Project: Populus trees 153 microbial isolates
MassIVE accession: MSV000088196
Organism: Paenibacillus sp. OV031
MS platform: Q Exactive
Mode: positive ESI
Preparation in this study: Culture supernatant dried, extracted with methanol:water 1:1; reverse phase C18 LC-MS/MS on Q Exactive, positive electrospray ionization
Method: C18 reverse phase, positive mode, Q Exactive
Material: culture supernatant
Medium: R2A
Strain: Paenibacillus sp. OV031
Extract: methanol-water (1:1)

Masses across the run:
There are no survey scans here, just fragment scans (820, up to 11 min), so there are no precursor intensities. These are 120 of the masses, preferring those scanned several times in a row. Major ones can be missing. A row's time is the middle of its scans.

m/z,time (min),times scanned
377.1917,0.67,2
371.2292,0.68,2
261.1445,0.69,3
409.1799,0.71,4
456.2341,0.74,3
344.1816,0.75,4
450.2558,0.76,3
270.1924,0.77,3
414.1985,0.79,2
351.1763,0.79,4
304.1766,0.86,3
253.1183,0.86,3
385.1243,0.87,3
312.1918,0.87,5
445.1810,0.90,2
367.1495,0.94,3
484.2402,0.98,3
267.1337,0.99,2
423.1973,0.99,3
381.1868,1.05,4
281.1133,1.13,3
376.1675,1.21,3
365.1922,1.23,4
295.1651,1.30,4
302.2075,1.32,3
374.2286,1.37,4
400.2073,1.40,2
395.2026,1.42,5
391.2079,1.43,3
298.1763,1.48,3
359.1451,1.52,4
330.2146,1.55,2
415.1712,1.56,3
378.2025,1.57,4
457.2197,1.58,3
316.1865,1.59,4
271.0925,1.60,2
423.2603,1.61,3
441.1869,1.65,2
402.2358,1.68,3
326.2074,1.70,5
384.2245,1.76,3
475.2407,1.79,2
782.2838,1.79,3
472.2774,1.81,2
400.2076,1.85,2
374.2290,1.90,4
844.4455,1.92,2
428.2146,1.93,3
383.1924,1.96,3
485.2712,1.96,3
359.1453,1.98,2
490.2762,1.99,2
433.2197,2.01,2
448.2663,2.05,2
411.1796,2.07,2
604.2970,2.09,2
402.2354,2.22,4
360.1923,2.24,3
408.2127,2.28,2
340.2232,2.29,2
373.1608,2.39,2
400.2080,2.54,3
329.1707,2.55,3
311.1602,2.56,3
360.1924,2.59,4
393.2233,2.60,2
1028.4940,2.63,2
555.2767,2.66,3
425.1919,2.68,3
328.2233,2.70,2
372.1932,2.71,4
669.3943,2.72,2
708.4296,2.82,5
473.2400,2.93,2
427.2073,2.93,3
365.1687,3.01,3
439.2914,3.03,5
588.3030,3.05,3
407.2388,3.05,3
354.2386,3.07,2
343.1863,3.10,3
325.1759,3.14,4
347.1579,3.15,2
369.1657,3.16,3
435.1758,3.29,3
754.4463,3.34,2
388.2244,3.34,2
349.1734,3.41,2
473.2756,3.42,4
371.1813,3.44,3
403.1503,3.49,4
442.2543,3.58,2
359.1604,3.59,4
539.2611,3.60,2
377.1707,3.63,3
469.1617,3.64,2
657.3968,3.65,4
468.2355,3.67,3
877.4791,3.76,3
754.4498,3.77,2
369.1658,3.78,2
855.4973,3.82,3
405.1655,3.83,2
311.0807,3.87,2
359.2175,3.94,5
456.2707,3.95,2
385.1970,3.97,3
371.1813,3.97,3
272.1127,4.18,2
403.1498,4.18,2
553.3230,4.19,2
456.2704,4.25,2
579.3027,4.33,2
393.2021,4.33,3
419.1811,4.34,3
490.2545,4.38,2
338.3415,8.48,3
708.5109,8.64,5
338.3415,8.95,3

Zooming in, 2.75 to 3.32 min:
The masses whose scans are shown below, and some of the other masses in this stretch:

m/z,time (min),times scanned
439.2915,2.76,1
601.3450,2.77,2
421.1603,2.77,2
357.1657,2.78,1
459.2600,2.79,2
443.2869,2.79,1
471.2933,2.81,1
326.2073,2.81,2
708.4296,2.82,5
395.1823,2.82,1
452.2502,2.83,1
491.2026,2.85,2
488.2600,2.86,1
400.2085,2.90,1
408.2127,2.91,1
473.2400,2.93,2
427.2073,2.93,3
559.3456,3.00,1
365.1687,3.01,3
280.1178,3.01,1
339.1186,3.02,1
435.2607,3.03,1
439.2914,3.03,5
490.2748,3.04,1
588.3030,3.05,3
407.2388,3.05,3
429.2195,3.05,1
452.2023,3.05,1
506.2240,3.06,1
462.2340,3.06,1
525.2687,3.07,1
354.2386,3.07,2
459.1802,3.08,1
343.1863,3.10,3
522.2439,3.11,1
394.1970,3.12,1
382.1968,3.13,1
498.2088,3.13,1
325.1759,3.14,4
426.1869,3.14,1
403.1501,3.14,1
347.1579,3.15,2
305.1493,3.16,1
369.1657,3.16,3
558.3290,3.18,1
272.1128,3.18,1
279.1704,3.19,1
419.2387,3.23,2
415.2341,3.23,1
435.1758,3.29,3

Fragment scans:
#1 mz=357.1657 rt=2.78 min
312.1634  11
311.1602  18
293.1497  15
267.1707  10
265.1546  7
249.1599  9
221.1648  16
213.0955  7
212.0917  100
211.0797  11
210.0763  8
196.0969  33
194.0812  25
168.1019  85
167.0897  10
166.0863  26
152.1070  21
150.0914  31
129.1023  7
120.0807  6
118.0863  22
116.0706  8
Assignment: Likely formula C16H24N2O7 ([M+H]+, ion C16H25N2O7+).
Peak formulas, by exact mass:
  116.0706 = C5H10NO2+
  118.0863 = C5H12NO2+
  150.0914 = C9H12NO+
  152.1070 = C9H14NO+
  166.0863 = C9H12NO2+
  168.1019 = C9H14NO2+
  194.0812 = C10H12NO3+
  196.0969 = C10H14NO3+
  210.0763 = C10H12NO4+
  212.0917 = C10H14NO4+
  221.1648 = C13H21N2O+
  249.1599 = C14H21N2O2+
  265.1546 = C14H21N2O3+ (loss of C2H4O4)
  267.1707 = C14H23N2O3+ (loss of C2H2O4)
  293.1497 = C15H21N2O4+ (loss of CH2O2 + H2O)
  311.1602 = C15H23N2O5+ (loss of CH2O2)

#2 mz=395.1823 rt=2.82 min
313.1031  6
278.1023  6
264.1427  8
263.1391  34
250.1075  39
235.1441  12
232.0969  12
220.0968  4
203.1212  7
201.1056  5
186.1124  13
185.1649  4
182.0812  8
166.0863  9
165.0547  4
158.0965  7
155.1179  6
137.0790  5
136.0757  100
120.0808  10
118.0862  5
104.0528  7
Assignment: Likely formula C19H26N2O7 ([M+H]+, ion C19H27N2O7+).
Peak formulas, by exact mass:
  118.0862 = C5H12NO2+
  136.0757 = C8H10NO+
  155.1179 = C8H15N2O+
  158.0965 = C11H12N+
  165.0547 = C9H9O3+
  166.0863 = C9H12NO2+
  182.0812 = C9H12NO3+
  185.1649 = C10H21N2O+
  186.1124 = C9H16NO3+
  232.0969 = C13H14NO3+
  235.1441 = C13H19N2O2+
  250.1075 = C13H16NO4+
  263.1391 = C14H19N2O3+
  278.1023 = C14H16NO5+
  313.1031 = C13H17N2O7+ (loss of C6H10)

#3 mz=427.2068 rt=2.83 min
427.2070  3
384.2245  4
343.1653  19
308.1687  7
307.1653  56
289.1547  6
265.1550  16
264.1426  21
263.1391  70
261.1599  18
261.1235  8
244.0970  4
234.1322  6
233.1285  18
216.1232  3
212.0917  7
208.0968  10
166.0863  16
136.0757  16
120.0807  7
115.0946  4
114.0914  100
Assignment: Likely formula C20H30N2O8 ([M+H]+, ion C20H31N2O8+).
Peak formulas, by exact mass:
  114.0914 = C6H12NO+
  136.0757 = C8H10NO+
  166.0863 = C9H12NO2+
  208.0968 = C11H14NO3+
  212.0917 = C10H14NO4+
  233.1285 = C13H17N2O2+
  261.1235 = C14H17N2O3+
  261.1599 = C15H21N2O2+
  263.1391 = C14H19N2O3+
  265.1550 = C14H21N2O3+
  289.1547 = C16H21N2O3+
  307.1653 = C16H23N2O4+
  343.1653 = C19H23N2O4+
  427.2070 = precursor

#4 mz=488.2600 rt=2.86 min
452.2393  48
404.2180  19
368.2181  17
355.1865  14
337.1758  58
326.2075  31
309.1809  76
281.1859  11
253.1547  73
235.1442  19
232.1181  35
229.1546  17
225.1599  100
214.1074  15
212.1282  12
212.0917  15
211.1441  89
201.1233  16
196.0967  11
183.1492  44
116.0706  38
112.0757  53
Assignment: Likely formula C22H37N3O9 ([M+H]+, ion C22H38N3O9+).
Peak formulas, by exact mass:
  112.0757 = C6H10NO+
  116.0706 = C5H10NO2+
  183.1492 = C10H19N2O+
  196.0967 = C10H14NO3+
  201.1233 = C9H17N2O3+
  211.1441 = C11H19N2O2+
  212.0917 = C10H14NO4+
  212.1282 = C11H18NO3+
  214.1074 = C10H16NO4+
  225.1599 = C12H21N2O2+
  229.1546 = C11H21N2O3+
  232.1181 = C10H18NO5+
  235.1442 = C13H19N2O2+
  253.1547 = C13H21N2O3+
  281.1859 = C15H25N2O3+
  309.1809 = C16H25N2O4+
  326.2075 = C16H28N3O4+
  337.1758 = C17H25N2O5+
  355.1865 = C17H27N2O6+
  368.2181 = C18H30N3O5+
  404.2180 = C21H30N3O5+
  452.2393 = C22H34N3O7+ (loss of 2 H2O)

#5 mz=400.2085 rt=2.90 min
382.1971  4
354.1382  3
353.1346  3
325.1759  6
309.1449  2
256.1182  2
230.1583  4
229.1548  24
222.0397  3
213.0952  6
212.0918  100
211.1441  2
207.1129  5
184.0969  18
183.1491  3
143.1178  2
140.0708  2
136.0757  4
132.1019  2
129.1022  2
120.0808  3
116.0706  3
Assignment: Likely formula C18H29N3O7 ([M+H]+, ion C18H30N3O7+).
Peak formulas, by exact mass:
  136.0757 = C8H10NO+
  184.0969 = C9H14NO3+
  207.1129 = C11H15N2O2+
  212.0918 = C10H14NO4+
  229.1548 = C11H21N2O3+
  325.1759 = C16H25N2O5+ (loss of C2H5NO2)
  382.1971 = C18H28N3O6+ (loss of H2O)

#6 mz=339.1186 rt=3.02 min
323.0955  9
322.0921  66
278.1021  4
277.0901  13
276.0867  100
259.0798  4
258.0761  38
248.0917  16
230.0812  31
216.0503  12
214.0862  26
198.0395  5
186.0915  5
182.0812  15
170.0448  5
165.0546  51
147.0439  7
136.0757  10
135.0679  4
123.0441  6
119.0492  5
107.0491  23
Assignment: Ion formula C15H19N2O7+; adduct and structure open. Likely class: Carboxylic acids and derivatives.
Peak formulas, by exact mass:
  107.0491 = C7H7O+
  119.0492 = C8H7O+
  123.0441 = C7H7O2+
  136.0757 = C8H10NO+
  147.0439 = C9H7O2+
  165.0546 = C9H9O3+
  170.0448 = C7H8NO4+
  182.0812 = C9H12NO3+
  186.0915 = C12H12NO+
  198.0395 = C8H8NO5+
  214.0862 = C13H12NO2+
  216.0503 = C8H10NO6+
  230.0812 = C13H12NO3+
  248.0917 = C13H14NO4+ (loss of C2H5NO3)
  258.0761 = C14H12NO4+
  276.0867 = C14H14NO5+ (loss of CH5NO2)
  322.0921 = C15H16NO7+ (loss of NH3)

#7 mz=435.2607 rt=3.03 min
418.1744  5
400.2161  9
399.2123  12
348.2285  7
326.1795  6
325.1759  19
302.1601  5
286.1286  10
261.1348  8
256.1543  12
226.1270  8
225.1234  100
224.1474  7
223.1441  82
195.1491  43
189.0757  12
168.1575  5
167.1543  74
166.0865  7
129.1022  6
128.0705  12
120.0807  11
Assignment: Likely formula C22H34N4O5 ([M+H]+, ion C22H35N4O5+). This scan alone may not settle the call.
Peak formulas, by exact mass:
  128.0705 = C6H10NO2+
  166.0865 = C9H12NO2+
  167.1543 = C10H19N2+
  189.0757 = C8H13O5+
  195.1491 = C11H19N2O+
  223.1441 = C12H19N2O2+
  225.1234 = C11H17N2O3+
  256.1543 = C13H22NO4+
  261.1348 = C13H17N4O2+
  286.1286 = C11H18N4O5+•
  325.1759 = C16H25N2O5+
  348.2285 = C19H30N3O3+ (loss of C3H5NO2)

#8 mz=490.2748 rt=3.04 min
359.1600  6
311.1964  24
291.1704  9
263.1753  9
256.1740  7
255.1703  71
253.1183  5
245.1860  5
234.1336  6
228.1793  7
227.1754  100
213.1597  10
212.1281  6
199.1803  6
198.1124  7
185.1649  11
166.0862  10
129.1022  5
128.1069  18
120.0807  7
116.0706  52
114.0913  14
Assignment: Ion formula probably C22H40N3O9+. The call may need more than this one scan.
Peak formulas, by exact mass:
  114.0913 = C6H12NO+
  116.0706 = C5H10NO2+
  128.1069 = C7H14NO+
  166.0862 = C9H12NO2+
  185.1649 = C10H21N2O+
  198.1124 = C10H16NO3+
  199.1803 = C11H23N2O+
  212.1281 = C11H18NO3+
  213.1597 = C11H21N2O2+
  227.1754 = C12H23N2O2+
  234.1336 = C10H20NO5+
  245.1860 = C12H25N2O3+
  253.1183 = C12H17N2O4+
  255.1703 = C13H23N2O3+
  263.1753 = C15H23N2O2+
  311.1964 = C16H27N2O4+
  359.1600 = C19H23N2O5+

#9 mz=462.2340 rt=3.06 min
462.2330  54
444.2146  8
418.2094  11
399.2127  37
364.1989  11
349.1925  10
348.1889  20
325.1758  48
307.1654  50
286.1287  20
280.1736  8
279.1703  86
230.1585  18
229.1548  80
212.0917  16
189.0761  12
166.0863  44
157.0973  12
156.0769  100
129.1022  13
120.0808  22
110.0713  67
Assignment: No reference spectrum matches. Formula: undetermined. Fragments with one fitting formula: 157.0973 C7H13N2O2+, 156.0769 C6H10N3O2+, 110.0713 C5H8N3+. Often a marker: 110.0713 (histidine immonium); isomers are possible.

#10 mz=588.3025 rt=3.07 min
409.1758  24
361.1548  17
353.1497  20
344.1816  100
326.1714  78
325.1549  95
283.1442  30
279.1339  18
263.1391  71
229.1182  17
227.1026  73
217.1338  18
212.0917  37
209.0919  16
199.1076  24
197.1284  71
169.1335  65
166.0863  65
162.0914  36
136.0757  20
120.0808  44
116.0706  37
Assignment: [M+H]+ of C29H41N5O8; a weak lead is CC(C)C(NC(=O)C1CCCN1)C(=O)NC(CCC(=O)O)C(=O)N1CCCC1C(=O)NC(Cc1ccccc1)C(=O)O or something close to it.
Peak formulas, by exact mass:
  116.0706 = C5H10NO2+
  136.0757 = C8H10NO+
  162.0914 = C10H12NO+
  166.0863 = C9H12NO2+
  169.1335 = C9H17N2O+
  197.1284 = C10H17N2O2+
  199.1076 = C9H15N2O3+
  209.0919 = C10H13N2O3+
  212.0917 = C10H14NO4+
  217.1338 = C13H17N2O+
  227.1026 = C10H15N2O4+
  229.1182 = C10H17N2O4+
  263.1391 = C14H19N2O3+
  279.1339 = C14H19N2O4+
  283.1442 = C17H19N2O2+
  325.1549 = C19H21N2O3+
  326.1714 = C15H24N3O5+
  344.1816 = C15H26N3O6+
  353.1497 = C20H21N2O4+
  409.1758 = C23H25N2O5+

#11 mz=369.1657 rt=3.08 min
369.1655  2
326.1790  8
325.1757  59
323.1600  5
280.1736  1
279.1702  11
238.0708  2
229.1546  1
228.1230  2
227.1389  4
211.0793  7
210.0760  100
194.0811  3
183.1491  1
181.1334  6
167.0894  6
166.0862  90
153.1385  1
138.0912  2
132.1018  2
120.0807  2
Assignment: Likely formula C17H24N2O7 ([M+H]+, ion C17H25N2O7+).
Peak formulas, by exact mass:
  166.0862 = C9H12NO2+
  181.1334 = C10H17N2O+
  210.0760 = C10H12NO4+
  279.1702 = C15H23N2O3+ (loss of C2H2O4)
  323.1600 = C16H23N2O5+ (loss of CH2O2)
  325.1757 = C16H25N2O5+ (loss of CO2)
  369.1655 = precursor

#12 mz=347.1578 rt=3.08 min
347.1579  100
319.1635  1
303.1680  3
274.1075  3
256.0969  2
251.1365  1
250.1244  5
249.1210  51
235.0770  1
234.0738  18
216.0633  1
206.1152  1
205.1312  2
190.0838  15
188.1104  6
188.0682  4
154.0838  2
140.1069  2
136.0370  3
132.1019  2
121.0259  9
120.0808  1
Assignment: Likely formula C16H24N2O5 ([M+Na]+, ion C16H24N2NaO5+).
Peak formulas, by exact mass:
  121.0259 = C5H6NaO2+
  136.0370 = C5H7NNaO2+
  188.0682 = C9H11NNaO2+
  190.0838 = C9H13NNaO2+
  205.1312 = C10H18N2NaO+
  234.0738 = C10H13NNaO4+
  249.1210 = C11H18N2NaO3+ (loss of C5H6O2)
  256.0969 = C15H14NO3+
  274.1075 = C15H16NO4+
  303.1680 = C15H24N2NaO3+ (loss of CO2)
  347.1579 = precursor

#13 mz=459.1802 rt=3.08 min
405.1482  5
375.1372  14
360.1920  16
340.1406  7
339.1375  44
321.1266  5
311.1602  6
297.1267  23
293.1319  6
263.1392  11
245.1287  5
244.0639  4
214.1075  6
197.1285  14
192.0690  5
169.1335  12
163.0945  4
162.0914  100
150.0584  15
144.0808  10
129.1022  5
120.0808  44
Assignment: Likely formula C20H30N2O8S ([M+H]+, ion C20H31N2O8S+).
Peak formulas, by exact mass:
  144.0808 = C10H10N+
  150.0584 = C5H12NO2S+
  162.0914 = C10H12NO+
  169.1335 = C9H17N2O+
  192.0690 = C7H14NO3S+
  197.1285 = C10H17N2O2+
  214.1075 = C10H16NO4+
  244.0639 = C10H14NO4S+
  245.1287 = C14H17N2O2+
  263.1392 = C14H19N2O3+
  293.1319 = C15H21N2O2S+
  297.1267 = C14H21N2O3S+
  311.1602 = C15H23N2O5+
  321.1266 = C16H21N2O3S+
  339.1375 = C16H23N2O4S+
  375.1372 = C19H23N2O4S+
  405.1482 = C20H25N2O5S+ (loss of 3 H2O)

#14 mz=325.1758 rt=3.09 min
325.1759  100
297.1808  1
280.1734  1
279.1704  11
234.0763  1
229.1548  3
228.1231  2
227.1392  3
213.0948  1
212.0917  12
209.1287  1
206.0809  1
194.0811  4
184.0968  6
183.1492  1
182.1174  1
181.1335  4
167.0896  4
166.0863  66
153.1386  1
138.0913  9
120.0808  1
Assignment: Appears at about the same time as scan 12, and the two masses fit one molecule, C16H24N2O5, as [M+Na]+ there and [M+H]+ here. The ion is then C16H25N2O5+.
Peak formulas, by exact mass:
  138.0913 = C8H12NO+
  166.0863 = C9H12NO2+
  181.1335 = C10H17N2O+
  184.0968 = C9H14NO3+
  194.0811 = C10H12NO3+
  212.0917 = C10H14NO4+
  227.1392 = C11H19N2O3+ (loss of C5H6O2)
  229.1548 = C11H21N2O3+ (loss of C5H4O2)
  279.1704 = C15H23N2O3+ (loss of CH2O2)
  325.1759 = precursor

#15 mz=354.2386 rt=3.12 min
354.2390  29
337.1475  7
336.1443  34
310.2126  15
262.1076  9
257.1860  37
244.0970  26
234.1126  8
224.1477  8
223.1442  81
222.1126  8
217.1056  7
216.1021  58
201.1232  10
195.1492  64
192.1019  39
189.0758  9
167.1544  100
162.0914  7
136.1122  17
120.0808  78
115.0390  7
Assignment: Likely formula C18H31N3O4 ([M+H]+, ion C18H32N3O4+).
Peak formulas, by exact mass:
  115.0390 = C5H7O3+
  136.1122 = C9H14N+
  162.0914 = C10H12NO+
  167.1544 = C10H19N2+
  192.1019 = C11H14NO2+
  195.1492 = C11H19N2O+
  201.1232 = C9H17N2O3+
  222.1126 = C12H16NO3+
  223.1442 = C12H19N2O2+
  257.1860 = C13H25N2O3+ (loss of C5H7NO)
  310.2126 = C16H28N3O3+ (loss of C2H4O)
  354.2390 = precursor

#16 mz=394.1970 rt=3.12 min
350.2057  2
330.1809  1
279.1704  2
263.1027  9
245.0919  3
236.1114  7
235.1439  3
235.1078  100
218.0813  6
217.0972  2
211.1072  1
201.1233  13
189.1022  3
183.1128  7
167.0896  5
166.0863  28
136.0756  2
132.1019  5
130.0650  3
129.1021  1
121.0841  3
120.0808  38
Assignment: Likely formula C19H27N3O6 ([M+H]+, ion C19H28N3O6+).
Peak formulas, by exact mass:
  132.1019 = C6H14NO2+
  166.0863 = C9H12NO2+
  183.1128 = C9H15N2O2+
  201.1233 = C9H17N2O3+
  218.0813 = C12H12NO3+
  235.1078 = C12H15N2O3+
  263.1027 = C13H15N2O4+
Possible structures for C19H27N3O6 [M+H]+ (probability):
  Asp-Phe-Leu, CC(C)CC(NC(=O)C(Cc1ccccc1)NC(=O)C(N)CC(=O)O)C(=O)O: 11%
  Asp-Phe-Ile, CCC(C)C(NC(=O)C(Cc1ccccc1)NC(=O)C(N)CC(=O)O)C(=O)O: 8%
  not listed: 81%

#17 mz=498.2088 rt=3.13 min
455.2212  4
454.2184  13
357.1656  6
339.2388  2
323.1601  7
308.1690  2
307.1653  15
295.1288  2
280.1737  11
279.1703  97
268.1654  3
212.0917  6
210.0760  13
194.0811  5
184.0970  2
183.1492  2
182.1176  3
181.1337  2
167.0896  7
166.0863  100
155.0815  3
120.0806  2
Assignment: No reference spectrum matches. Candidate ion formulas, none certain: C22H32N3O10+ 0.37. Mass differences fit CO2 to 454.2184.

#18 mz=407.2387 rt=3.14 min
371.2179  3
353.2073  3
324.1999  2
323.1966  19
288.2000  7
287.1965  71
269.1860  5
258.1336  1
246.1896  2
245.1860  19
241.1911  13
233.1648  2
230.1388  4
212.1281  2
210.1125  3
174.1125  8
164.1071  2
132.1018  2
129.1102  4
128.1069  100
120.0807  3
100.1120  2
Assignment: Likely formula C18H34N2O8 ([M+H]+, ion C18H35N2O8+). This scan alone may not settle the call.
Peak formulas, by exact mass:
  128.1069 = C7H14NO+
  174.1125 = C8H16NO3+
  241.1911 = C13H25N2O2+
  245.1860 = C12H25N2O3+
  269.1860 = C14H25N2O3+
  287.1965 = C14H27N2O4+
  323.1966 = C17H27N2O4+

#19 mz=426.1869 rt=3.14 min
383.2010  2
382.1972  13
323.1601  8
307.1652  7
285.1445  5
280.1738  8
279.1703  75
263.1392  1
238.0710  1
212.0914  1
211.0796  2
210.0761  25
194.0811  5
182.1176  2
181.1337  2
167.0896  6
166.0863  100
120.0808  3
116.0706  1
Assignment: Ion formula probably C19H28N3O8+.
Peak formulas, by exact mass:
  166.0863 = C9H12NO2+
  194.0811 = C10H12NO3+
  210.0761 = C10H12NO4+
  279.1703 = C15H23N2O3+
  285.1445 = C13H21N2O5+
  307.1652 = C16H23N2O4+
  323.1601 = C16H23N2O5+
  382.1972 = C18H28N3O6+ (loss of CO2)

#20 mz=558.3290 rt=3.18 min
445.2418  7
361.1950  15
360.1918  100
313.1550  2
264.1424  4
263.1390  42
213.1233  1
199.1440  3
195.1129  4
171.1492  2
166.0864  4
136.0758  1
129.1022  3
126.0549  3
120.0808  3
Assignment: Likely CC(C)C(N)C(=O)NC(C(=O)N1CCCC1C(=O)N1CCCC1C(=O)NC(Cc1ccccc1)C(=O)O)C(C)C or a close isomer (C29H43N5O6, [M+H]+). Likely class: Polypeptides.
Peak formulas, by exact mass:
  166.0864 = C9H12NO2+
  195.1129 = C10H15N2O2+
  263.1390 = C14H19N2O3+
  360.1918 = C19H26N3O4+

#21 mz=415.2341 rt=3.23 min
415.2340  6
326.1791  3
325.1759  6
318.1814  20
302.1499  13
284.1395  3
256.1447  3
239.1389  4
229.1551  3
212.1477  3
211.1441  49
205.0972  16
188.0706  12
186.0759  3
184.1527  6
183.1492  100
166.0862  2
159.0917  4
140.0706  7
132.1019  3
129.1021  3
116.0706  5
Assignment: [M+H]+ of C22H30N4O4; a weak lead is CC(C)CC(NC(=O)C1CCCN1)C(=O)NC(Cc1c[nH]c2ccccc12)C(=O)O or something close to it.
Peak formulas, by exact mass:
  116.0706 = C5H10NO2+
  140.0706 = C7H10NO2+
  159.0917 = C10H11N2+
  183.1492 = C10H19N2O+
  188.0706 = C11H10NO2+
  205.0972 = C11H13N2O2+
  211.1441 = C11H19N2O2+
  302.1499 = C16H20N3O3+
  318.1814 = C17H24N3O3+ (loss of C5H7NO)
  415.2340 = precursor

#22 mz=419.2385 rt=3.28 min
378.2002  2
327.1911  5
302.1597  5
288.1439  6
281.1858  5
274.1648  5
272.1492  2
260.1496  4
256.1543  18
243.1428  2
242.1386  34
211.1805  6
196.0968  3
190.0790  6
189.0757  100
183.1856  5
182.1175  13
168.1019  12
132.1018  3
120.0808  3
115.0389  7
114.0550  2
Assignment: Ion formula probably C19H35N2O8+.
Peak formulas, by exact mass:
  115.0389 = C5H7O3+
  168.1019 = C9H14NO2+
  182.1175 = C10H16NO2+
  183.1856 = C11H23N2+
  189.0757 = C8H13O5+
  211.1805 = C12H23N2O+
  242.1386 = C12H20NO4+
  256.1543 = C13H22NO4+
  260.1496 = C12H22NO5+
  274.1648 = C13H24NO5+
  281.1858 = C15H25N2O3+
  288.1439 = C13H22NO6+
  302.1597 = C14H24NO6+
  327.1911 = C16H27N2O5+ (loss of C3H8O3)

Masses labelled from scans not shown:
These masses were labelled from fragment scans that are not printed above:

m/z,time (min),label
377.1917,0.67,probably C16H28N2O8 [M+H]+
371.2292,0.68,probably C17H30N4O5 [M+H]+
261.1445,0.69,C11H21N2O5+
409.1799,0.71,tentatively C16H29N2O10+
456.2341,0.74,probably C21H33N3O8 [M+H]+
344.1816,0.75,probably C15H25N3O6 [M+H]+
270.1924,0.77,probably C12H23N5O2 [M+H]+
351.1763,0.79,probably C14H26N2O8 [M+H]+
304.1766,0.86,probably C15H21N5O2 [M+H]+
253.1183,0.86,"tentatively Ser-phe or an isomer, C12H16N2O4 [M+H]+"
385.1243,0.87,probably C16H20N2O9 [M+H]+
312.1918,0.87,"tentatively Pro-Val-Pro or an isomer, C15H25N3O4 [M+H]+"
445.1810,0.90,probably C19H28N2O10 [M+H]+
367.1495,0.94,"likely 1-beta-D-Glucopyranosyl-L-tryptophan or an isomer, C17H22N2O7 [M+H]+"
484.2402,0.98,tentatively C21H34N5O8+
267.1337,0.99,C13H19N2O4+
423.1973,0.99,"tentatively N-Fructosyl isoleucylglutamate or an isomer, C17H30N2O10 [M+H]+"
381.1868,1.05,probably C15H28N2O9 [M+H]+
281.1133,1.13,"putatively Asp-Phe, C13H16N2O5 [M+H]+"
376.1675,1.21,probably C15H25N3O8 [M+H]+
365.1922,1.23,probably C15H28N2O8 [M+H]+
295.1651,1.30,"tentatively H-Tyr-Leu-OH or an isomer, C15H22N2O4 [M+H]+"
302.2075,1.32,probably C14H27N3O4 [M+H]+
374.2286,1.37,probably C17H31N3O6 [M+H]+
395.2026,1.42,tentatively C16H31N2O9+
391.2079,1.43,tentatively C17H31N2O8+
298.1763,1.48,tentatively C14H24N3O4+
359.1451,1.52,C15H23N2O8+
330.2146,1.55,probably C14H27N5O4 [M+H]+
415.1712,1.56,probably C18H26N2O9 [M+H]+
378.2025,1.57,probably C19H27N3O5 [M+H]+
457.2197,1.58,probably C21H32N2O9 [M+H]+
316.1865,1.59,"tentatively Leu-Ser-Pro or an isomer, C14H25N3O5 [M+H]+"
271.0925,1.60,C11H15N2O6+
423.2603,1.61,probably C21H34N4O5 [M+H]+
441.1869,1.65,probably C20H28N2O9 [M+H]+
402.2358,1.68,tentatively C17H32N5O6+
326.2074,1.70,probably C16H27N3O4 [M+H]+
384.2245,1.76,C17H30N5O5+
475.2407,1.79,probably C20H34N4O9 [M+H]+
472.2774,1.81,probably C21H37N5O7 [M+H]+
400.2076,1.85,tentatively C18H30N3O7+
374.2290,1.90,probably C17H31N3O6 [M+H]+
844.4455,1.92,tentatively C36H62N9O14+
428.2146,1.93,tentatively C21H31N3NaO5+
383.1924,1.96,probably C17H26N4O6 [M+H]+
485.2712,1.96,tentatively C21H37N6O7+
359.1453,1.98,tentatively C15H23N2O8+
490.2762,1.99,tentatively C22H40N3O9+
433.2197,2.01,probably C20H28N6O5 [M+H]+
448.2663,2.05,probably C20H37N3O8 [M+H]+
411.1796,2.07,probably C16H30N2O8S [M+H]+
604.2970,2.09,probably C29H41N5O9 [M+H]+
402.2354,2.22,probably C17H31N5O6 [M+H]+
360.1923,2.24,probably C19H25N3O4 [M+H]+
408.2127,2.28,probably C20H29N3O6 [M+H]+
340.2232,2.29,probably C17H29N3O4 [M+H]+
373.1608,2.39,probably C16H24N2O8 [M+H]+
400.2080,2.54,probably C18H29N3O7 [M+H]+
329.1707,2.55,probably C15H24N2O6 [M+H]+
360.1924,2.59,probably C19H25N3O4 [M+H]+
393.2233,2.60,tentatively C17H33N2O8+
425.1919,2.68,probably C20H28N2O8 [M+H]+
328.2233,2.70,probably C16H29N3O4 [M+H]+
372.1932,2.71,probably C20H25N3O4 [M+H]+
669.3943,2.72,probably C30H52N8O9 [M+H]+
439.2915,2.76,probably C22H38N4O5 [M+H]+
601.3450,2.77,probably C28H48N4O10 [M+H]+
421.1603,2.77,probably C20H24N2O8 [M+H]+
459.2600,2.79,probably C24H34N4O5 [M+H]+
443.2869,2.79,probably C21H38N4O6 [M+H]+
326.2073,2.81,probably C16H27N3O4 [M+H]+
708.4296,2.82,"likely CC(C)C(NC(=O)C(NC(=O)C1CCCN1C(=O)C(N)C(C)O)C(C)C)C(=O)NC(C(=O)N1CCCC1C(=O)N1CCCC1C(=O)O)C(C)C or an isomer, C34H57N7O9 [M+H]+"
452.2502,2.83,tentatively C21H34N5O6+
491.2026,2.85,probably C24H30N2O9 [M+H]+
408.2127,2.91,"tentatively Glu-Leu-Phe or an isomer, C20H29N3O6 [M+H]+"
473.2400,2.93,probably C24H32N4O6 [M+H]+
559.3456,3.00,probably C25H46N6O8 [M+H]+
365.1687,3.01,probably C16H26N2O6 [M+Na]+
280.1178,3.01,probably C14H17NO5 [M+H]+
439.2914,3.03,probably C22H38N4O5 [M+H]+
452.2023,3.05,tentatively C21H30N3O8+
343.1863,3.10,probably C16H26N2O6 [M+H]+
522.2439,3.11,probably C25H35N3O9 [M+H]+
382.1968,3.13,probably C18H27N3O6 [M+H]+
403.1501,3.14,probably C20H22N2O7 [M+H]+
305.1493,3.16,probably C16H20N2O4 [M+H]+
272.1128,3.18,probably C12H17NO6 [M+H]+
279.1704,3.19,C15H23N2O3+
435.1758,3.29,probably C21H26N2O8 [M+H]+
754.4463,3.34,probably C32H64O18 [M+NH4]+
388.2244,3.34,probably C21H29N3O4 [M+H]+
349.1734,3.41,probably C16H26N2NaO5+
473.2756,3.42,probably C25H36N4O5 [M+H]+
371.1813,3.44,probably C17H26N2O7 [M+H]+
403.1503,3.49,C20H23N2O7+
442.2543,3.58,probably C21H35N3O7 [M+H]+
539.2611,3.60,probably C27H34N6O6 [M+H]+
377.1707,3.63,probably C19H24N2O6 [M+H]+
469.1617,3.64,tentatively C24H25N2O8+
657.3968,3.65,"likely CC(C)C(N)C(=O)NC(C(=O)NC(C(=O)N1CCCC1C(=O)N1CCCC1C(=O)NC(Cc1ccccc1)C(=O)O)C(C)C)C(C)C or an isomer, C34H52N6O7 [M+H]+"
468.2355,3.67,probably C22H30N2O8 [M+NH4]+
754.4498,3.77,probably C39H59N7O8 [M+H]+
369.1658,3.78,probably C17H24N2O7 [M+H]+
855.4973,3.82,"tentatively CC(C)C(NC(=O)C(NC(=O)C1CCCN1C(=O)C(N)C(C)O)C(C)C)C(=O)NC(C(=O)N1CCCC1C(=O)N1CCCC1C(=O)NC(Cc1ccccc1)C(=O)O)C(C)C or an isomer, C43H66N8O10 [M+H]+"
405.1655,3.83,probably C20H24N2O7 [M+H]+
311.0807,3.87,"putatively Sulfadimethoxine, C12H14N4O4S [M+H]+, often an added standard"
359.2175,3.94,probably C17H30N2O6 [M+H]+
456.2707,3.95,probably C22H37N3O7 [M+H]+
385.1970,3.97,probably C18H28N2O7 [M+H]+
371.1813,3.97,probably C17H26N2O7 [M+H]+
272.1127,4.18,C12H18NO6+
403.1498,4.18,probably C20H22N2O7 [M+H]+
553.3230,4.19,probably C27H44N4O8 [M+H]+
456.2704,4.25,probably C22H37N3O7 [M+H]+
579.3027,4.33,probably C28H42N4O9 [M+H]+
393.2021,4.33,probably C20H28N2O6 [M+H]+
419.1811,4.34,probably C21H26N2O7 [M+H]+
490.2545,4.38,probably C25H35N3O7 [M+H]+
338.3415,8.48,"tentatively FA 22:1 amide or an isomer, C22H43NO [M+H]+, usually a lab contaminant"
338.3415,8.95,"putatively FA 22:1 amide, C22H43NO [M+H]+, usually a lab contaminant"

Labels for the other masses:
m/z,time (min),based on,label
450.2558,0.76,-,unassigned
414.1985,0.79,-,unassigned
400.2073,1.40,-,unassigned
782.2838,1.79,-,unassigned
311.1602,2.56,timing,probably [M+H-H2O]+ of the molecule that gives 329.1707 (C15H24N2O6)
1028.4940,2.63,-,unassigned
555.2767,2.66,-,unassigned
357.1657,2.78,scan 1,probably C16H24N2O7 [M+H]+
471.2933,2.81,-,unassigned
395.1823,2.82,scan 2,probably C19H26N2O7 [M+H]+
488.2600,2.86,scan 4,probably C22H37N3O9 [M+H]+
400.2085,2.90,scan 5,probably C18H29N3O7 [M+H]+
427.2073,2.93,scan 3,probably C20H30N2O8 [M+H]+
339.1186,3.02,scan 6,C15H19N2O7+
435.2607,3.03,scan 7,probably C22H34N4O5 [M+H]+
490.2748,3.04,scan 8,tentatively C22H40N3O9+
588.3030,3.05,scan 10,"tentatively CC(C)C(NC(=O)C1CCCN1)C(=O)NC(CCC(=O)O)C(=O)N1CCCC1C(=O)NC(Cc1ccccc1)C(=O)O or an isomer, C29H41N5O8 [M+H]+"
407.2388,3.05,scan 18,probably C18H34N2O8 [M+H]+
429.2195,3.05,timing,probably [M+Na]+ of the molecule that gives 407.2388 (C18H34N2O8)
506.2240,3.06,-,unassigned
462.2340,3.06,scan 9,unassigned
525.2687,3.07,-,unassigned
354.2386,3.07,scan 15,probably C18H31N3O4 [M+H]+
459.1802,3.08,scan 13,probably C20H30N2O8S [M+H]+
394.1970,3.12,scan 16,probably C19H27N3O6 [M+H]+
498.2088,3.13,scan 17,unassigned
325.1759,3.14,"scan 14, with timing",probably [M+H]+ of the molecule that gives 347.1579 (C16H24N2O5)
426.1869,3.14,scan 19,tentatively C19H28N3O8+
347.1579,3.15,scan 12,probably C16H24N2O5 [M+Na]+
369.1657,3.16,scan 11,probably C17H24N2O7 [M+H]+
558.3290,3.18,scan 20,"likely CC(C)C(N)C(=O)NC(C(=O)N1CCCC1C(=O)N1CCCC1C(=O)NC(Cc1ccccc1)C(=O)O)C(C)C or an isomer, C29H43N5O6 [M+H]+"
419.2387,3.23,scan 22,tentatively C19H35N2O8+
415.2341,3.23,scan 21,"tentatively CC(C)CC(NC(=O)C1CCCN1)C(=O)NC(Cc1c[nH]c2ccccc12)C(=O)O or an isomer, C22H30N4O4 [M+H]+"
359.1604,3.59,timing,probably [M+H-H2O]+ of the molecule that gives 377.1707 (C19H24N2O6)
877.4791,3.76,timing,probably [M+Na]+ of the molecule that gives 855.4973 (C43H66N8O10)
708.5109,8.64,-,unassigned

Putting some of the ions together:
- At 2.55 min, 2 masses probably come from one molecule, C15H24N2O6: 329.1707 [M+H]+ and 311.1602 [M+H-H2O]+.
- At 3.05 min, 2 masses probably come from one molecule, C18H34N2O8: 407.2388 [M+H]+ and 429.2195 [M+Na]+.
- At 3.15 min, 2 masses probably come from one molecule, C16H24N2O5: 347.1579 [M+Na]+ and 325.1759 [M+H]+.
- At 3.63 min, 2 masses probably come from one molecule, C19H24N2O6: 377.1707 [M+H]+ and 359.1604 [M+H-H2O]+.
- At 3.82 min, 2 masses probably come from one molecule, tentatively CC(C)C(NC(=O)C(NC(=O)C1CCCN1C(=O)C(N)C(C)O)C(C)C)C(=O)NC(C(=O)N1CCCC1C(=O)N1CCCC1C(=O)NC(Cc1ccccc1)C(=O)O)C(C)C or an isomer (C43H66N8O10): 855.4973 [M+H]+ and 877.4791 [M+Na]+.